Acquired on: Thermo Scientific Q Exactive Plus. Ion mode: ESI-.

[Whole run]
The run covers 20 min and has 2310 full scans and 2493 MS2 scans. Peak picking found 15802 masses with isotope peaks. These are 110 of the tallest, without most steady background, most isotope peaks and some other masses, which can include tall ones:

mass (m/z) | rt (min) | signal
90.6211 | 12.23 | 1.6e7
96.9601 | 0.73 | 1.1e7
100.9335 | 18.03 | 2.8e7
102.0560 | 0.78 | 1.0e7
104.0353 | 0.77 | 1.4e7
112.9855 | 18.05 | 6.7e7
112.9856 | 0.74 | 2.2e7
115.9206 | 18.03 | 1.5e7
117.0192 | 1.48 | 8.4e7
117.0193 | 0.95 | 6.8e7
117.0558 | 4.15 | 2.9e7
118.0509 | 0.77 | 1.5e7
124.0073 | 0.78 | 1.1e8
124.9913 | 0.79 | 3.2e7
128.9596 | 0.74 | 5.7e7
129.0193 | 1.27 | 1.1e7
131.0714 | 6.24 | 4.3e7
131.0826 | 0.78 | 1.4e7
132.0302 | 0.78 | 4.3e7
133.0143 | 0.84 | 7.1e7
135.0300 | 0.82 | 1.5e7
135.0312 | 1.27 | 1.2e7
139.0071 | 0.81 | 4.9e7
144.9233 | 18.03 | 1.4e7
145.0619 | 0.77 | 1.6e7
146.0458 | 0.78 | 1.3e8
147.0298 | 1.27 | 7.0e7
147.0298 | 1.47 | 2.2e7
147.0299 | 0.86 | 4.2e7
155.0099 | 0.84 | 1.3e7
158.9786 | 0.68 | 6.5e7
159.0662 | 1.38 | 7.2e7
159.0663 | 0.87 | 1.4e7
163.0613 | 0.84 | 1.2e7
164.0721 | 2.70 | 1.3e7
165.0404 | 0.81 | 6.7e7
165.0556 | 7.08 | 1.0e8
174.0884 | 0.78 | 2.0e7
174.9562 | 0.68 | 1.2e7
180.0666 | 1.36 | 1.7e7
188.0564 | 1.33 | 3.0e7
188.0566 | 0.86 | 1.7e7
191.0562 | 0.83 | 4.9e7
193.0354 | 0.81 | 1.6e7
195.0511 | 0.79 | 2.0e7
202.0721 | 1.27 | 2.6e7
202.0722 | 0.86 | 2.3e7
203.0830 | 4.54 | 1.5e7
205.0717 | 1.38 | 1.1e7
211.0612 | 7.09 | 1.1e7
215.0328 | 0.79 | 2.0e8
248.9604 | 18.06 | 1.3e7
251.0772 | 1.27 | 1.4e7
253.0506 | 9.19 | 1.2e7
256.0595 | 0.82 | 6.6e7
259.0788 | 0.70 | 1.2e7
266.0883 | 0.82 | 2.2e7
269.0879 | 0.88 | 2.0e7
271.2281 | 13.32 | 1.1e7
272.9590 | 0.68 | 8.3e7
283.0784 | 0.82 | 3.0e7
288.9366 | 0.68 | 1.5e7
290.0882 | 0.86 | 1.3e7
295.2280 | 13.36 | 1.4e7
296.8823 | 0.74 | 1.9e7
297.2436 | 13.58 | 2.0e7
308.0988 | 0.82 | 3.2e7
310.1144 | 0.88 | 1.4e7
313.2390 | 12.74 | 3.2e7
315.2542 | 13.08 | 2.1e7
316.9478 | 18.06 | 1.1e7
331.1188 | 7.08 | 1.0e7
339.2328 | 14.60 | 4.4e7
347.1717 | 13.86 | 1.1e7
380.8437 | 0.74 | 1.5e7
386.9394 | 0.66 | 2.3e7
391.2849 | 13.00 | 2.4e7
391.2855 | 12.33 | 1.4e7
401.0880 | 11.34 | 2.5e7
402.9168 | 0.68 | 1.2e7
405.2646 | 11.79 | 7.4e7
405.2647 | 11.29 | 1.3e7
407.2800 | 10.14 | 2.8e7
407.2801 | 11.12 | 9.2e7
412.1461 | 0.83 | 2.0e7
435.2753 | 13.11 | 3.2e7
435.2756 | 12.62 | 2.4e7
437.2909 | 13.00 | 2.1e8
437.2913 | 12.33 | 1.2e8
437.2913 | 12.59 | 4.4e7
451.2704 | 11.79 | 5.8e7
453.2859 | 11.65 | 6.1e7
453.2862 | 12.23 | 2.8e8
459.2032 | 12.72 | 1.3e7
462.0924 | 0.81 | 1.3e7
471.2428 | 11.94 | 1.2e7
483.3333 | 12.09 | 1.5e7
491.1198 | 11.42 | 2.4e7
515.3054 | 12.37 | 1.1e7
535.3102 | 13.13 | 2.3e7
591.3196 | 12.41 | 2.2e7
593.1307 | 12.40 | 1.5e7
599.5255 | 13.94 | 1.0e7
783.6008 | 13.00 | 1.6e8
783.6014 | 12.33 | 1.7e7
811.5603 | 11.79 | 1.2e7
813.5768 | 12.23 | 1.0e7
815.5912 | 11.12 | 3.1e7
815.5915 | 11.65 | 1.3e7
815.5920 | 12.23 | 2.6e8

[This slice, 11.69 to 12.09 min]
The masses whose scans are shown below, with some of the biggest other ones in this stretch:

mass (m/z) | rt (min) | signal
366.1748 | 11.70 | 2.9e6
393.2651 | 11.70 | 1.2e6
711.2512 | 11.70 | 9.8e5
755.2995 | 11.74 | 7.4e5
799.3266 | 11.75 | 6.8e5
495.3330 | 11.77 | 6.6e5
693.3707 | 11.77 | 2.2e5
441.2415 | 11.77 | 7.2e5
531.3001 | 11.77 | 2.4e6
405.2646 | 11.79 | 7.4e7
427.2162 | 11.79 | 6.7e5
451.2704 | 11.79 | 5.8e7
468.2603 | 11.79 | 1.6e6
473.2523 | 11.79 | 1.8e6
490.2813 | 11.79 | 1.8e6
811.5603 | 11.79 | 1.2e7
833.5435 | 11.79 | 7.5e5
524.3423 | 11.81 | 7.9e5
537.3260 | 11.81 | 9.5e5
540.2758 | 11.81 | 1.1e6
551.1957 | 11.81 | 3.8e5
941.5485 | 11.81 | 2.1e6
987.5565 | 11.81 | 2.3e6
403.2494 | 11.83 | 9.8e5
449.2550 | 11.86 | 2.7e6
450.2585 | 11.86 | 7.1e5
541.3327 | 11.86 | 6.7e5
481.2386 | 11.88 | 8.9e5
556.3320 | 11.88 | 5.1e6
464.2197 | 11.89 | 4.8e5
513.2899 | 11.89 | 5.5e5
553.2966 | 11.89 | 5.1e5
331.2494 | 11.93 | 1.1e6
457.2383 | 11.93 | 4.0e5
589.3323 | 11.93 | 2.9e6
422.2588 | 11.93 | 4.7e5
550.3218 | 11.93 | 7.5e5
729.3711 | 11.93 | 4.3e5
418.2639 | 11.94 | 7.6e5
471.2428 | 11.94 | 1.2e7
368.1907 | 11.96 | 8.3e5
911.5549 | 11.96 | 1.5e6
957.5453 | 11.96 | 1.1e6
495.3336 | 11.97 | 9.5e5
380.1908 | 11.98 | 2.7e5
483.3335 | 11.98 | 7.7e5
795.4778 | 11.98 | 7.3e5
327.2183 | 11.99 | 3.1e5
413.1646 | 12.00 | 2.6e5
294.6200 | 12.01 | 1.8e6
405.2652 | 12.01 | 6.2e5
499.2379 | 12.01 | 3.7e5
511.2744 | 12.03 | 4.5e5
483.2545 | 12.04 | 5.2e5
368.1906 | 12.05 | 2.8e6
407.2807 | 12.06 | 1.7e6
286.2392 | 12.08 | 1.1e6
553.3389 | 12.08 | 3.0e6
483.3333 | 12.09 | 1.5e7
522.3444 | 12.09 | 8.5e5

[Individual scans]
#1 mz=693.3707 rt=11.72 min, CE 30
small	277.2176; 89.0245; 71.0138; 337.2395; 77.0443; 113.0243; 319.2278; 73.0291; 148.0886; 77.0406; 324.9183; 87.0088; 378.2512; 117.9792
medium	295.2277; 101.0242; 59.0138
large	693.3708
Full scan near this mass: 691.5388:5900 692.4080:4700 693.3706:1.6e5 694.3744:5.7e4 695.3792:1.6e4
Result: Tentative composition C33H57O15-.
Fragment ions:
693.3708 C33H57O15- (precursor)
337.2395 C20H33O4-
319.2278 C20H31O3-
295.2277 C18H31O3-
277.2176 C18H29O2-
148.0886 C10H12O-•
113.0243 C5H5O3-
101.0242 C4H5O3-
89.0245 C3H5O3-
87.0088 C3H3O3-
77.0406 C6H5-
73.0291 C3H5O2-
71.0138 C3H3O2-
59.0138 C2H3O2-

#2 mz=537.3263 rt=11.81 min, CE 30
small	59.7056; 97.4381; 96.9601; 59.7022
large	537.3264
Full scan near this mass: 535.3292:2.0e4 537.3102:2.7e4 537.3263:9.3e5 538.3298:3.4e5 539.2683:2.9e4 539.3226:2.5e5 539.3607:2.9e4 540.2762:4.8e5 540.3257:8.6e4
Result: The ion is C30H49O6S-. This scan alone may not settle the call.

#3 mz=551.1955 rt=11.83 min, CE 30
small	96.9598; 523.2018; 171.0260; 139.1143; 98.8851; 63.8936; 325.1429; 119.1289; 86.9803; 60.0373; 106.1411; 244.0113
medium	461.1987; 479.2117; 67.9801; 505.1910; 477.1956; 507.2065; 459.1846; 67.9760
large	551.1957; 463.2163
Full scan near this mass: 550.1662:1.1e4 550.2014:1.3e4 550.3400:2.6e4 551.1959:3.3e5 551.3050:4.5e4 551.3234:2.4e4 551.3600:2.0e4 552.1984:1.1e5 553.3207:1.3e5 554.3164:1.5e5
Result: Neutral losses: CO2 to 507.2065, C2H2O3 to 477.1956. Tentative formulas, best first: C29H32N2O7P-, score 0.12; C19H39N2O12S2-, score 0.12. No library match.

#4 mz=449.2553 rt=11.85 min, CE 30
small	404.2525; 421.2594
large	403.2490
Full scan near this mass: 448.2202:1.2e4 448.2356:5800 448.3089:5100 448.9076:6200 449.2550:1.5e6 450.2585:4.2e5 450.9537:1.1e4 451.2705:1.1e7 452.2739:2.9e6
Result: The ion is C25H37O7-.
Fragment ions:
403.2490 C24H35O5-

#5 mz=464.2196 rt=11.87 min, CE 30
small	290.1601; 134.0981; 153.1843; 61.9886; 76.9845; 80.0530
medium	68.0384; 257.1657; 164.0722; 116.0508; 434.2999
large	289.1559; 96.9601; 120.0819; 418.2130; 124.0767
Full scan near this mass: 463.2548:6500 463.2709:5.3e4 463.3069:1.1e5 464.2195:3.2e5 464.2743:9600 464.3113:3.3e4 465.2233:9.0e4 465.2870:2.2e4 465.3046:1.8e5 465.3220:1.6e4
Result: The ion is C26H30N3O5-.
Fragment ions:
418.2130 C25H28N3O3-
289.1559 C16H21N2O3-
257.1657 C16H21N2O-
164.0722 C9H10NO2-
134.0981 C9H12N-
124.0767 C7H10NO-
120.0819 C8H10N-
116.0508 C8H6N-

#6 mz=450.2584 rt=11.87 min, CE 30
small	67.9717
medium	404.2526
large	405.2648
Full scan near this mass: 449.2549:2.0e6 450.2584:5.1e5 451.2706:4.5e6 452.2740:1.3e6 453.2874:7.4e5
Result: The ion is C25H37O7-. What was isolated is the M+1 isotope of that ion.

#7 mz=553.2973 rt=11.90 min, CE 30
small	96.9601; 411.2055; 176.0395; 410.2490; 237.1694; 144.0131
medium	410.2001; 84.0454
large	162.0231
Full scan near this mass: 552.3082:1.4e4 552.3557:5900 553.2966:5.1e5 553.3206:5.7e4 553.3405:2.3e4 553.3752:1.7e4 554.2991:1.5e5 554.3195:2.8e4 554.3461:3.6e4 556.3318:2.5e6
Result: Tentative formulas, best first: C27H46N4O4PS-, score 0.32. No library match.

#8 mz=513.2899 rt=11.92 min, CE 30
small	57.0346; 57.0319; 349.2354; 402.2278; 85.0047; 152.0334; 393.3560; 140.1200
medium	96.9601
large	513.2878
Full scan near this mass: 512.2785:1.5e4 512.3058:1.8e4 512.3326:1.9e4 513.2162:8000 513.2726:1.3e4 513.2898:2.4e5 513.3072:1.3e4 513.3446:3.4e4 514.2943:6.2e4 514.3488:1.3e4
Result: Likely formula C27H46O7S ([M-H]-, ion C27H45O7S-).
Fragment ions:
513.2878 C27H45O7S- (precursor)
96.9601 HO4S-
57.0346 C3H5O-
Possible structures for C27H46O7S [M-H]- (probability):
eurysterol A sulfonic acid, CC(C)CCCC(C)C1CCC2C1(C)CCC1C23CC(O)C2(O)CC(OS(=O)(=O)O)CCC12CO3: 11%
CC(C)CCCC(C)C1CCC2C3=CC(OS(=O)(=O)O)C4(O)CC(O)CCC4(C)C3(O)CCC21C: 11%
CC(C)CC(O)CC(C)C1CCC2C3CC4OC45C(O)C(OS(=O)(=O)O)CCC5(C)C3CCC12C: 5%
CC(CC=CC(C)C1CCC2C1(C)CCC1C3(C)CCC(O)CC3CC(O)C12O)COS(=O)(=O)O: 4%
not listed: 69%

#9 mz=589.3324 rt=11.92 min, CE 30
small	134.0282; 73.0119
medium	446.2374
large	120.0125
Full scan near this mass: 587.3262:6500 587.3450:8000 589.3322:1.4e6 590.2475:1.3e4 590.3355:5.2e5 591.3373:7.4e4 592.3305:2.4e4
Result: Tentative formulas, best first: C32H49N2O6S-, score 0.84. If right, neutral C32H50N2O6S, [M-H]-. Under C32H49N2O6S-: fragments: 446.2374 C25H36NO4S-, 134.0282 C4H8NO2S-, 120.0125 C3H6NO2S-. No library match.

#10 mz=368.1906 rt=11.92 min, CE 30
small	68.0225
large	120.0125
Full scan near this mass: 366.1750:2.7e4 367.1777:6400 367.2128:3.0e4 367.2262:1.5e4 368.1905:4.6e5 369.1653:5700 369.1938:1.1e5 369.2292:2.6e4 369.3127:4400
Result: Likely formula C19H31NO4S ([M-H]-, ion C19H30NO4S-). This scan alone may not settle the call.
Fragment ions:
120.0125 C3H6NO2S-
Possible structures for C19H31NO4S [M-H]- (probability):
CC(=CCCC(C)=CCNC(CS)C(=O)O)CCC=C(C)CC(=O)O: 17%
not listed: 83%

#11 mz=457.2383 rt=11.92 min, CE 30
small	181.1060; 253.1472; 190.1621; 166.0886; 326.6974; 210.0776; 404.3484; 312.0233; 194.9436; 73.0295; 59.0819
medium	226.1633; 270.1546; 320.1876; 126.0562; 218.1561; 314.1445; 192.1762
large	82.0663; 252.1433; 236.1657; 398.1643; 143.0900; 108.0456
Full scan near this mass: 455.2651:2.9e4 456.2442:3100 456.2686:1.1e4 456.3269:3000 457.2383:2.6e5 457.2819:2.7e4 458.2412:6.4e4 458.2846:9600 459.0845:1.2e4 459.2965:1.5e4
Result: Neutral losses: C3H9N to 398.1643. Tentative formulas, best first: C22H37N2O6S-, score 0.39. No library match.

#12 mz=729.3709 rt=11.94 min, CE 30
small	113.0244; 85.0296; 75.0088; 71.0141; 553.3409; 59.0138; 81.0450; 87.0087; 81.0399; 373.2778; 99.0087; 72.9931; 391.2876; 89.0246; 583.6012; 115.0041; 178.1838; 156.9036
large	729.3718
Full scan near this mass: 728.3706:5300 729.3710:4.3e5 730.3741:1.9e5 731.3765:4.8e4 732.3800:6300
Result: No formula scored well. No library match.

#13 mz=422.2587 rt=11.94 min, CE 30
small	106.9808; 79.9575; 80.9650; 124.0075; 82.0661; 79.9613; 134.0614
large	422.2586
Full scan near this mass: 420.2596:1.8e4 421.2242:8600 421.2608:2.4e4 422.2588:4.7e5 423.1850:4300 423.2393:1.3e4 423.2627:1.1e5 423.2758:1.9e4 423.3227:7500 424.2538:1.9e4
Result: Likely formula C20H41NO6S ([M-H]-, ion C20H40NO6S-).
Fragment ions:
422.2586 C20H40NO6S- (precursor)
134.0614 C8H8NO-
124.0075 C2H6NO3S-
106.9808 C2H3O3S-
82.0661 C5H8N-
80.9650 HO3S-

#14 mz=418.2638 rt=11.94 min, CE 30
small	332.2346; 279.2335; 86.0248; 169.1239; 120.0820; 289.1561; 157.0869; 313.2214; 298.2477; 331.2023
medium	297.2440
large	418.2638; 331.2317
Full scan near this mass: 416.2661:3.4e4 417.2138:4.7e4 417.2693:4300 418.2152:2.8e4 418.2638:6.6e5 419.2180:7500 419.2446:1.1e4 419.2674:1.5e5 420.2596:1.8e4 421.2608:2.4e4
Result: Likely formula C21H41NO5S ([M-H]-, ion C21H40NO5S-).
Fragment ions:
418.2638 C21H40NO5S- (precursor)
331.2317 C18H35O3S-
297.2440 C18H33O3-
279.2335 C18H31O2-
169.1239 C10H17O2-
120.0820 C8H10N-
86.0248 C3H4NO2-

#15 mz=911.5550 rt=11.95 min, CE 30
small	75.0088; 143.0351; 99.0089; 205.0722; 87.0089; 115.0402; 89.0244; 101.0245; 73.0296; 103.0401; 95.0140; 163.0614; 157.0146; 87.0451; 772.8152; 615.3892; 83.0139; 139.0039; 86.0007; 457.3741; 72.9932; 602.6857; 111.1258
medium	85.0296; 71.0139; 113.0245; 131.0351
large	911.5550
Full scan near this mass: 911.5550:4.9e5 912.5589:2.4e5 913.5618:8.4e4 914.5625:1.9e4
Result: No formula scored well. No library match.

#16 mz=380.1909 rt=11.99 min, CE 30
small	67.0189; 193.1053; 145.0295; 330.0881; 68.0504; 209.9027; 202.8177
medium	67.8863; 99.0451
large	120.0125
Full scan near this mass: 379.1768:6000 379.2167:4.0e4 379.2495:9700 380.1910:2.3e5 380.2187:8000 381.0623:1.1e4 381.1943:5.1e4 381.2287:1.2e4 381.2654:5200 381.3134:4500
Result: Tentative formulas, best first: C20H30NO4S-, score 0.84. If right, neutral C20H31NO4S, [M-H]-. Under C20H30NO4S-: assigned product ions: 120.0125 C3H6NO2S-, 99.0451 C5H7O2-, 67.0189 C4H3O-. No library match.

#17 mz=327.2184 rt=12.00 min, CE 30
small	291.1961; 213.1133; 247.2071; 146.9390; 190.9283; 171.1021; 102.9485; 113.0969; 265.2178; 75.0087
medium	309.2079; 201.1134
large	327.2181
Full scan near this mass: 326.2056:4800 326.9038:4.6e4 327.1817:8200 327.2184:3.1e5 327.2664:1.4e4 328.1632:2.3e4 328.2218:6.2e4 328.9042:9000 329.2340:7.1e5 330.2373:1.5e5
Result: Likely formula C18H32O5 ([M-H]-, ion C18H31O5-).
Fragment ions:
327.2181 C18H31O5- (precursor)
309.2079 C18H29O4-
291.1961 C18H27O3-
265.2178 C17H29O2-
247.2071 C17H27O-
213.1133 C11H17O4-
201.1134 C10H17O4-
171.1021 C9H15O3-
113.0969 C7H13O-
75.0087 C2H3O3-
Possible structures for C18H32O5 [M-H]- (probability):
CCCCCC(O)C1C=CC(CCCCCCCC(=O)O)OO1: 8%
not listed: 92%

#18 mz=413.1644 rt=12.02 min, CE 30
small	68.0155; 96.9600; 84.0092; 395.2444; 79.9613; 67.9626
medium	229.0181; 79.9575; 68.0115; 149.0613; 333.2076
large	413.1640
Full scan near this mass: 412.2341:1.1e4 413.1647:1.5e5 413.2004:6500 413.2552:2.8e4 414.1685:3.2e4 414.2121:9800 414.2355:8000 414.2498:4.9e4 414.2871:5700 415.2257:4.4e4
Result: The ion is C20H29O7S-.
Fragment ions:
413.1640 C20H29O7S- (precursor)
333.2076 C20H29O4-
229.0181 C9H9O5S-
149.0613 C9H9O2-
96.9600 HO4S-

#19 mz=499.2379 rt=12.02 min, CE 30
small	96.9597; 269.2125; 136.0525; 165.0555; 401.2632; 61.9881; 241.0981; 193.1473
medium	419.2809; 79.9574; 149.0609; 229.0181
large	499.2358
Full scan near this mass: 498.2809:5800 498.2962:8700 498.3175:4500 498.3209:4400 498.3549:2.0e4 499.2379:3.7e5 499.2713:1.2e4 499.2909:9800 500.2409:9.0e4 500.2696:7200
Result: Likely formula C25H40O8S ([M-H]-, ion C25H39O8S-).
Fragment ions:
499.2358 C25H39O8S- (precursor)
419.2809 C25H39O5-
269.2125 C16H29O3-
229.0181 C9H9O5S-
165.0555 C9H9O3-
149.0609 C9H9O2-
136.0525 C8H8O2-•
96.9597 HO4S-

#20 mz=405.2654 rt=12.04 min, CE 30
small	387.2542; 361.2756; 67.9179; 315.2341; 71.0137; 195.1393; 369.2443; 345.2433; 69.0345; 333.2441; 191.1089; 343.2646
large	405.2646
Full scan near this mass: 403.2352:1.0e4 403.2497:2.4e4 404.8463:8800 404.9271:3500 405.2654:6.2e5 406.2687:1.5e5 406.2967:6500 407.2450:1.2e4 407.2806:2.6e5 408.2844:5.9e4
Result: The ion is C24H37O5-.
Fragment ions:
405.2646 C24H37O5- (precursor)
387.2542 C24H35O4-
369.2443 C24H33O3-
361.2756 C23H37O3-
345.2433 C22H33O3-
343.2646 C23H35O2-
333.2441 C21H33O3-
315.2341 C21H31O2-
195.1393 C12H19O2-
71.0137 C3H3O2-
69.0345 C4H5O-

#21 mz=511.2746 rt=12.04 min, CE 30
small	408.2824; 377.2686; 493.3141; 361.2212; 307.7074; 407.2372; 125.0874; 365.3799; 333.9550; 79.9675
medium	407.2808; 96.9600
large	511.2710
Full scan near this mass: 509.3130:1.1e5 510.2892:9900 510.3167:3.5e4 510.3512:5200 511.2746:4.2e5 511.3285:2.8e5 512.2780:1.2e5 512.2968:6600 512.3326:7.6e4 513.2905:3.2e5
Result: Likely formula C27H44O7S ([M-H]-, ion C27H43O7S-).
Fragment ions:
511.2710 C27H43O7S- (precursor)
407.2808 C24H39O5-
377.2686 C23H37O4-
361.2212 C22H33O2S-
96.9600 HO4S-
Possible structures for C27H44O7S [M-H]- (probability):
eurysterol B sulfonic acid, CC(C)CC=CC(C)C1CCC2C1(C)CCC1C23CC(O)C2(O)CC(OS(=O)(=O)O)CCC12CO3: 34%
CC(C)C(O)C(=O)CC(C)C1CCC2C3CC(O)C4CC(OS(=O)(=O)O)CCC4(C)C3=CCC12C: 11%
CC(C)CC(=O)CC(C)(O)C1CCC2C3CC(O)C4CC(OS(=O)(=O)O)CCC4(C)C3=CCC21C: 10%
CC(C)CC1OC1C(C)C1CCC2C3=CCC4C(OS(=O)(=O)O)C(O)C(O)CC4(C)C3CCC21C: 8%
not listed: 37%

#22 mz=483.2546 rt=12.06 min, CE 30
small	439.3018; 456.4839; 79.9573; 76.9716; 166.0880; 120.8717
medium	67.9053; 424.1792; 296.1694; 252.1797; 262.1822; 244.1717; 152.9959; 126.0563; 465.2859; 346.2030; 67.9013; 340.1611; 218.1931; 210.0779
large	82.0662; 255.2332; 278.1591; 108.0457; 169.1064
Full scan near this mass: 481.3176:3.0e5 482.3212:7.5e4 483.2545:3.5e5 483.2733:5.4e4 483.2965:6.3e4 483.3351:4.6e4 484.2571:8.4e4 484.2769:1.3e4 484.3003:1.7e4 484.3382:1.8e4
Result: Neutral losses: C3H9N to 424.1792. No formula scored well. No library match.

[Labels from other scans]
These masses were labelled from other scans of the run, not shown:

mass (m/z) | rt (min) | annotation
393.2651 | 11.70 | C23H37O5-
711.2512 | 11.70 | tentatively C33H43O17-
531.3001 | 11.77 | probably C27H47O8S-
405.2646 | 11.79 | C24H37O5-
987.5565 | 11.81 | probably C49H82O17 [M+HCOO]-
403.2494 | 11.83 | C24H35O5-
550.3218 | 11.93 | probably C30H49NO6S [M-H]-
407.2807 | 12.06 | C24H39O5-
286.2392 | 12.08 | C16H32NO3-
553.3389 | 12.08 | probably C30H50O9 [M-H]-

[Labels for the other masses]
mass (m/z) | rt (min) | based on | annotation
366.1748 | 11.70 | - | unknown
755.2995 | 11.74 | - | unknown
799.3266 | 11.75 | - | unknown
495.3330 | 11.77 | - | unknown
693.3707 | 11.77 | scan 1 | tentatively C33H57O15-
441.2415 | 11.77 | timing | probably [M+Cl]- of the molecule that gives 405.2646 (C24H38O5)
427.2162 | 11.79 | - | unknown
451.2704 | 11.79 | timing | probably [M+HCOO]- of the molecule that gives 405.2646 (C24H38O5)
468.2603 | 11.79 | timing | probably [M+NO3]- of the molecule that gives 405.2646 (C24H38O5)
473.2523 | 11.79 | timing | probably [M-H+HCOONa]- of the molecule that gives 405.2646 (C24H38O5)
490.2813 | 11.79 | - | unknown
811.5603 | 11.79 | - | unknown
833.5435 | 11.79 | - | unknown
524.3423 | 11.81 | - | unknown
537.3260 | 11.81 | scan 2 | probably C30H49O6S-
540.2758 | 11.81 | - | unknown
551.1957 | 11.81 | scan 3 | unknown
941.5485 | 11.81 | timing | probably [M-H]- of the molecule that gives 987.5565 (C49H82O17)
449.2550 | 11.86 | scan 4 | C25H37O7-
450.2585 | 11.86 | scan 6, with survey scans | probably an isotope peak of 449.2550
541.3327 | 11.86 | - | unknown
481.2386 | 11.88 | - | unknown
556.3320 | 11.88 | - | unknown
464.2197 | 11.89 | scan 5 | C26H30N3O5-
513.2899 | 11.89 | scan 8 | probably C27H46O7S [M-H]-
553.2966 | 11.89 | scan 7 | unknown
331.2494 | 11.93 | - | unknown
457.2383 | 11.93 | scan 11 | unknown
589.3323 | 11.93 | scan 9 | unknown
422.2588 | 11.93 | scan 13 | probably C20H41NO6S [M-H]-
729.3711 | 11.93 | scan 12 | unknown
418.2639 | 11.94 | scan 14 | probably C21H41NO5S [M-H]-
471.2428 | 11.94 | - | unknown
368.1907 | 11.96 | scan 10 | probably C19H31NO4S [M-H]-
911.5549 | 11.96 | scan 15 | unknown
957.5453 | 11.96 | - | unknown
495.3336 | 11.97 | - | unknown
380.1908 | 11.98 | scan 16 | unknown
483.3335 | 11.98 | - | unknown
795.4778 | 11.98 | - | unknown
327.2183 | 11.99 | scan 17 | probably C18H32O5 [M-H]-
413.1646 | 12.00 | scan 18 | C20H29O7S-
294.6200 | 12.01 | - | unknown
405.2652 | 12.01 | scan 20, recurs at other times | C24H37O5- (perhaps background, or a peak's tail)
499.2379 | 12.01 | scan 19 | probably C25H40O8S [M-H]-
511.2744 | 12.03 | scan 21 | probably C27H44O7S [M-H]-
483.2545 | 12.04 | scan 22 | unknown
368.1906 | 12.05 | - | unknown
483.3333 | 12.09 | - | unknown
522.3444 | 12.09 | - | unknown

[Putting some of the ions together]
- At 11.79 min, 5 masses probably come from one molecule, C24H38O5: 405.2646 [M-H]-, 451.2704 [M+HCOO]-, 441.2415 [M+Cl]-, 468.2603 [M+NO3]- and 473.2523 [M-H+HCOONa]-.
- At 11.81 min, 2 masses probably come from one molecule, C49H82O17: 987.5565 [M+HCOO]- and 941.5485 [M-H]-.